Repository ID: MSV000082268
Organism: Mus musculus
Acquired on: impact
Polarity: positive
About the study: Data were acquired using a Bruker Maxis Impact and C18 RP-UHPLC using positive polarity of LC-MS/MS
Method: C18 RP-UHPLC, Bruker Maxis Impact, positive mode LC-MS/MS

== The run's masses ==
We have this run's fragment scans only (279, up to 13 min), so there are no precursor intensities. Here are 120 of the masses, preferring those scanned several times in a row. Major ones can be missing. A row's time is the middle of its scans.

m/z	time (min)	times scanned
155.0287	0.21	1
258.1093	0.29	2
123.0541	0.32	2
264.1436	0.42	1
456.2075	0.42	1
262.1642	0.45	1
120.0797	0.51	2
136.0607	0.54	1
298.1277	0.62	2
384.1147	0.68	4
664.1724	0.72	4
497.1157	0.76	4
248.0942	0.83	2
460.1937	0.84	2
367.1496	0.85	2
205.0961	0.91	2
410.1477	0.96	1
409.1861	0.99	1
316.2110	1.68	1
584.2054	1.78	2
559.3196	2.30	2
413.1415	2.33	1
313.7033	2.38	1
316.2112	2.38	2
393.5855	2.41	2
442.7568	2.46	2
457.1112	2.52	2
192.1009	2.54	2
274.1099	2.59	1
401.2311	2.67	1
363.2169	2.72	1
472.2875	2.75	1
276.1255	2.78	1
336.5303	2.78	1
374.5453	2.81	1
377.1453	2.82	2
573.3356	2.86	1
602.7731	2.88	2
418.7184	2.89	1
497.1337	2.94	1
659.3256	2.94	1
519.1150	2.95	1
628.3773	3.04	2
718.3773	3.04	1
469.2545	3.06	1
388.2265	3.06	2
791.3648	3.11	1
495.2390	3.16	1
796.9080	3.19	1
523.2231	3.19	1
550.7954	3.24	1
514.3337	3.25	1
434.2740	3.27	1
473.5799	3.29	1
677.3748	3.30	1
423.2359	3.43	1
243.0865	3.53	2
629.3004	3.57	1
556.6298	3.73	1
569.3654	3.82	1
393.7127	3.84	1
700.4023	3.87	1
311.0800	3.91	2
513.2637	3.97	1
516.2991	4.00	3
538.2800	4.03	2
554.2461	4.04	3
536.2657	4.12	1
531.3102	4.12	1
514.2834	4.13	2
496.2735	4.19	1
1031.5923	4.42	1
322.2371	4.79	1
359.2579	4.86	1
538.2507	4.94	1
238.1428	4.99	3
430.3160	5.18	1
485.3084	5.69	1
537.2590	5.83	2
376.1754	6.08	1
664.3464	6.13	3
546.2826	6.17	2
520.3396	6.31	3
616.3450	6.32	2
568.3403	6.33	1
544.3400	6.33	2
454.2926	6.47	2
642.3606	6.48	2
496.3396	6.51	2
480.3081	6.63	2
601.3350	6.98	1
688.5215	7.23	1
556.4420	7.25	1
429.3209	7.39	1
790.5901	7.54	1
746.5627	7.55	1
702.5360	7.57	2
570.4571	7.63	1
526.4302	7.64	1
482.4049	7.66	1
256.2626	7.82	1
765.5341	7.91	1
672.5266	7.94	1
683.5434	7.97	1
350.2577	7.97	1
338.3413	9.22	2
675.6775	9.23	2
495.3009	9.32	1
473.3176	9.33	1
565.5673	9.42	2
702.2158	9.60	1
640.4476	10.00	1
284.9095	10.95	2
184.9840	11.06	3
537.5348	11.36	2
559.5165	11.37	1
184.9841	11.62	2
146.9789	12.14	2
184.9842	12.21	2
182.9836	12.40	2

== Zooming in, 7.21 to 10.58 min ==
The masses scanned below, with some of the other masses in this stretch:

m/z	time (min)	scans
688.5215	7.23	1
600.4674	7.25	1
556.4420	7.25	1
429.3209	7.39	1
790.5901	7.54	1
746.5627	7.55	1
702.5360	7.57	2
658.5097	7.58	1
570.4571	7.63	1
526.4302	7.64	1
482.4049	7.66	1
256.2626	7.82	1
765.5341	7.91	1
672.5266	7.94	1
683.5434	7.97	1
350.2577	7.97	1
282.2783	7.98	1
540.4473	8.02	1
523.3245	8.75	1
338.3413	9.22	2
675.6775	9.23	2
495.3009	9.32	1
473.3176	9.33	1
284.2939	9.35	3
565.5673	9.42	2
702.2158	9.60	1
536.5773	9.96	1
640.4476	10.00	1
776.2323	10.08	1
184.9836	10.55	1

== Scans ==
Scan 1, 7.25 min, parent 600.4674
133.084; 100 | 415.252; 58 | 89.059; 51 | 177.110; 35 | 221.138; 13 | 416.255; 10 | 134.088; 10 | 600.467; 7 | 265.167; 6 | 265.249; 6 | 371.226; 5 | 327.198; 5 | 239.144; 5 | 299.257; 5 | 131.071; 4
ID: [M+NH4]+ of C30H62O10; probably Polidocanol, CCCCCCCCCCCCOCCOCCOCCOCCOCCOCCOCCOCCOCCO or a near isomer. Estimated probability 0.73. Likely class: Organooxygen compounds.
Assigned peaks:
  m/z 89.059 C4H9O2+
  m/z 133.084 C6H13O3+
  m/z 177.110 C8H17O4+
  m/z 221.138 C13H19NO2+•
  m/z 265.249 C18H33O+
  m/z 299.257 C18H35O3+
  m/z 327.198 C14H31O8+
  m/z 371.226 C16H35O9+
  m/z 415.252 C18H39O10+
  m/z 600.467 C30H66NO10+ (precursor)

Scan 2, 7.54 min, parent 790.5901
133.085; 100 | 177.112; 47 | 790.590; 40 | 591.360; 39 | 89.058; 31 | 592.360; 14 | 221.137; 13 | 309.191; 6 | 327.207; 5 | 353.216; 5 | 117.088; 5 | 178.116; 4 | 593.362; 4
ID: Likely formula C39H80O14 ([M+NH4]+, ion C39H84NO14+). Estimated probability 0.74.
Assigned peaks:
  m/z 89.058 C4H9O2+
  m/z 133.085 C6H13O3+
  m/z 221.137 C10H21O5+
  m/z 327.207 C25H27+
  m/z 353.216 C16H33O8+
  m/z 790.590 C39H84NO14+ (precursor)

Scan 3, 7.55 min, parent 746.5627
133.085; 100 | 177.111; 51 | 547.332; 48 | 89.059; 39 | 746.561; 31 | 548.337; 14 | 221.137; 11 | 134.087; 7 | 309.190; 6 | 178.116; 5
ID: Tentative composition C37H80NO13+. Estimated probability 0.66. Likely class: Organooxygen compounds.
Assigned peaks:
  m/z 89.059 C4H9O2+
  m/z 133.085 C6H13O3+
  m/z 177.111 C8H17O4+
  m/z 221.137 C10H21O5+
  m/z 309.190 C14H29O7+
  m/z 746.561 C37H80NO13+ (precursor)
Structure candidates for C37H76O13 [M+NH4]+, most likely first:
  CCCCCCCCCCCCCOCCOCCOCCOCCOCCOCCOCCOCCOCCOCCOCCOCCO 16%
  CCCCCCCCCCCC(C)OCCOCCOCCOCCOCCOCCOCCOCCOCCOCCOCCOCCO (in silico) 6%
  not listed 78%

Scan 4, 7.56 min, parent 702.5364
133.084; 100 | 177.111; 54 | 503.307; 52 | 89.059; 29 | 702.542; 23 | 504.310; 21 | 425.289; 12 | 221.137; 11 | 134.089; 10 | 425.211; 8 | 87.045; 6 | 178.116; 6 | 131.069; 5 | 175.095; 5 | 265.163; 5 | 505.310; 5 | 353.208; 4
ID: Tentative composition C35H76NO12+. Estimated probability 0.63.
Assigned peaks:
  m/z 89.059 C4H9O2+
  m/z 131.069 C6H11O3+
  m/z 133.084 C6H13O3+
  m/z 175.095 C8H15O4+
  m/z 177.111 C8H17O4+
  m/z 221.137 C10H21O5+
  m/z 265.163 C12H25O6+
  m/z 353.208 C23H29O3+
Structure candidates for C35H72O12 [M+NH4]+, most likely first:
  CCCCCCCCCCCCCOCCOCCOCCOCCOCCOCCOCCOCCOCCOCCOCCO 26%
  CCCCCCCCCCCC(C)OCCOCCOCCOCCOCCOCCOCCOCCOCCOCCOCCO (in silico) 4%
  not listed 70%

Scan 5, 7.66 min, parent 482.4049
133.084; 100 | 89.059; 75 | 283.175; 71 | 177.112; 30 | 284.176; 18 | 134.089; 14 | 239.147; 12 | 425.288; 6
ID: Ion formula C25H56NO7+; adduct and structure open. This scan alone may not settle the call.

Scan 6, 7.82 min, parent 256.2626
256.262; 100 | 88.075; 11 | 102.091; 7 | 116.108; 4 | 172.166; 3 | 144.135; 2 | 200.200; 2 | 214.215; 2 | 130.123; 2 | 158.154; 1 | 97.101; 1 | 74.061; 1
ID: [M+H]+ of C16H33NO; probably amylamine-C11:0, CCCCCCCCCCC(=O)NCCCCC or a near isomer. Estimated probability 0.74.
Assigned peaks:
  m/z 88.075 C4H10NO+
  m/z 97.101 C7H13+
  m/z 102.091 C5H12NO+
  m/z 130.123 C7H16NO+
  m/z 200.200 C12H26NO+
  m/z 214.215 C13H28NO+
  m/z 256.262 C16H34NO+ (precursor)

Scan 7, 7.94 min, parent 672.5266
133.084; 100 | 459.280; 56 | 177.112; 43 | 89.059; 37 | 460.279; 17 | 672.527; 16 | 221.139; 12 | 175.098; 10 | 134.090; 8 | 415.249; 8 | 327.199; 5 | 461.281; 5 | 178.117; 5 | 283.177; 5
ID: Likely formula C34H70O11 ([M+NH4]+, ion C34H74NO11+). Estimated probability 0.90.
Assigned peaks:
  m/z 89.059 C4H9O2+
  m/z 133.084 C6H13O3+
  m/z 177.112 C8H17O4+
  m/z 221.139 C13H19NO2+•
  m/z 327.199 C14H31O8+
  m/z 415.249 C18H39O10+
  m/z 672.527 C34H74NO11+ (precursor)
Structure candidates for C34H70O11 [M+NH4]+, most likely first:
  CCCCCCCCCCCCCCOCCOCCOCCOCCOCCOCCOCCOCCOCCOCCO 28%
  CCCCCCCCCCCCC(C)OCCOCCOCCOCCOCCOCCOCCOCCOCCOCCO (in silico) 5%
  not listed 67%

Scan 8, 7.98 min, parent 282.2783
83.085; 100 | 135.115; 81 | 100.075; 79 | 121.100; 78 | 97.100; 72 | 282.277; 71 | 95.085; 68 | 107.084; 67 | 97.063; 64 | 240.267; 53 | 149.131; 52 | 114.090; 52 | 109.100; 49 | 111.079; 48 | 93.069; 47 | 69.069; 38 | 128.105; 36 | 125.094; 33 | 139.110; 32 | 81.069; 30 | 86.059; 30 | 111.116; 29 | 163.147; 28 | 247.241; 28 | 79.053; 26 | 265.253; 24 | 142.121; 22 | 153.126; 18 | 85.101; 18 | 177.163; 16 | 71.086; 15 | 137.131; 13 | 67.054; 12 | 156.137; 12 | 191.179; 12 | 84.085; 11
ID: Tentatively the lipid FA 18:1 amide (C18H35NO, [M+H]+). Estimated probability 0.51.
Assigned peaks:
  m/z 67.054 C5H7+
  m/z 69.069 C5H9+
  m/z 71.086 C5H11+
  m/z 79.053 C6H7+
  m/z 81.069 C6H9+
  m/z 83.085 C6H11+
  m/z 85.101 C6H13+
  m/z 86.059 C4H8NO+
  m/z 93.069 C7H9+
  m/z 95.085 C7H11+
  m/z 97.063 C6H9O+
  m/z 97.100 C7H13+
  m/z 100.075 C5H10NO+
  m/z 107.084 C8H11+
  m/z 109.100 C8H13+
  m/z 111.079 C7H11O+
  m/z 111.116 C8H15+
  m/z 114.090 C6H12NO+
  m/z 121.100 C9H13+
  m/z 135.115 C10H15+
  m/z 137.131 C10H17+
  m/z 139.110 C9H15O+
  m/z 142.121 C8H16NO+
  m/z 149.131 C11H17+
  m/z 153.126 C10H17O+
  m/z 156.137 C9H18NO+
  m/z 240.267 C16H34N+
  m/z 247.241 C18H31+
  m/z 282.277 C18H36NO+ (precursor)

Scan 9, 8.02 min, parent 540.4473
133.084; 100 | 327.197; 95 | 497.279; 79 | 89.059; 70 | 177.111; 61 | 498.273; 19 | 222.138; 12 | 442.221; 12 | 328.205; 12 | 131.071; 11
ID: Tentatively CCCCCCCCCCCCCCOCCOCCOCCOCCOCCOCCOCCO or a related isomer (C28H58O8, [M+NH4]+). Estimated probability 0.57.
Assigned peaks:
  m/z 327.197 C14H31O8+

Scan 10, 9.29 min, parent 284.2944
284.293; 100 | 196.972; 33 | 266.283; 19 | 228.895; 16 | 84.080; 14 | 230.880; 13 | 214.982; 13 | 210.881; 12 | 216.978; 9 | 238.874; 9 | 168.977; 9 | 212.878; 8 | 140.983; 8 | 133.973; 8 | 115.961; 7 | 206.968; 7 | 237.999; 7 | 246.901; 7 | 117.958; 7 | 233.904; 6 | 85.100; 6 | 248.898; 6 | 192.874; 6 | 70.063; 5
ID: Likely formula C18H37NO ([M+H]+, ion C18H38NO+).

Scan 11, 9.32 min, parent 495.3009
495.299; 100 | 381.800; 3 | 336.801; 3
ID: Tentative composition C33H39N2O2+. This scan alone may not settle the call.

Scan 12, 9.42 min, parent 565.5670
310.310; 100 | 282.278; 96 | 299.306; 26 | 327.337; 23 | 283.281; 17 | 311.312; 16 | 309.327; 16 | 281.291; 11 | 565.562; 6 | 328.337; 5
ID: Tentative composition C36H73N2O2+. This spectrum alone may not be enough to confirm it.

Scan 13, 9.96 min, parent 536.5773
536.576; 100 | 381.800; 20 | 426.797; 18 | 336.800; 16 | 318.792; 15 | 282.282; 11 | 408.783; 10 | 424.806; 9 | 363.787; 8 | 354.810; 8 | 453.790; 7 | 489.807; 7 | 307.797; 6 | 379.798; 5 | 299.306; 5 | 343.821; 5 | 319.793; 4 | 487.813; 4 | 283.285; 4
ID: Likely inorganic or metal-containing ion. Estimated probability 0.80.

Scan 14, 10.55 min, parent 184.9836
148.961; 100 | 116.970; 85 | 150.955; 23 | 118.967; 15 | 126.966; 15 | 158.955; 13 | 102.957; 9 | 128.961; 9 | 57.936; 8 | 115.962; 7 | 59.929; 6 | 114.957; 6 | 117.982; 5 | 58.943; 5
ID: Likely inorganic or metal-containing ion. Estimated probability 0.80.

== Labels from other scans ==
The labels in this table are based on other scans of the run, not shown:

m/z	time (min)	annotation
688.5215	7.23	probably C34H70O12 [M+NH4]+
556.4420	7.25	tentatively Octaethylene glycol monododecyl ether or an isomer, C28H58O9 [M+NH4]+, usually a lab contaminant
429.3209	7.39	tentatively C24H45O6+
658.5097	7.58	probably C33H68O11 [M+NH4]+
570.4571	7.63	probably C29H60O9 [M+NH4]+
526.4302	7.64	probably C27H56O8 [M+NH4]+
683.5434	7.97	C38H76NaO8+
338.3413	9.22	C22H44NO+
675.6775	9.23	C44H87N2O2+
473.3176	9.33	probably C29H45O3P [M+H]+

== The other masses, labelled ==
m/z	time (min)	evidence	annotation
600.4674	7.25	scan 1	likely Polidocanol or an isomer, C30H62O10 [M+NH4]+, usually a lab contaminant
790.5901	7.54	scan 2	probably C39H80O14 [M+NH4]+
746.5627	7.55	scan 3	tentatively C37H80NO13+
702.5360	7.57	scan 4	tentatively C35H76NO12+
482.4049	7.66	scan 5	probably C25H56NO7+
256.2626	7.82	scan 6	likely amylamine-C11:0 or an isomer, C16H33NO [M+H]+
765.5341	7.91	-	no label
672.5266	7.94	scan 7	probably C34H70O11 [M+NH4]+
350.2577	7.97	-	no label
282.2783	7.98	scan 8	tentatively FA 18:1 amide, C18H35NO [M+H]+, usually a lab contaminant
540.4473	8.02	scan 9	tentatively CCCCCCCCCCCCCCOCCOCCOCCOCCOCCOCCOCCO or an isomer, C28H58O8 [M+NH4]+, usually a lab contaminant
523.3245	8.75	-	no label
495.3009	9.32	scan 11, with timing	tentatively C33H39N2O2+, though it may just be [M+Na]+ of the molecule that gives 473.3176 (C29H45O3P)
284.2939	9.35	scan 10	probably C18H37NO [M+H]+
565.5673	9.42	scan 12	tentatively C36H73N2O2+
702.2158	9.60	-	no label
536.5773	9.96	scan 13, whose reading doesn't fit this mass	no label
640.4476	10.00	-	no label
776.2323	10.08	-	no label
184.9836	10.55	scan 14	probably an inorganic or metal-containing ion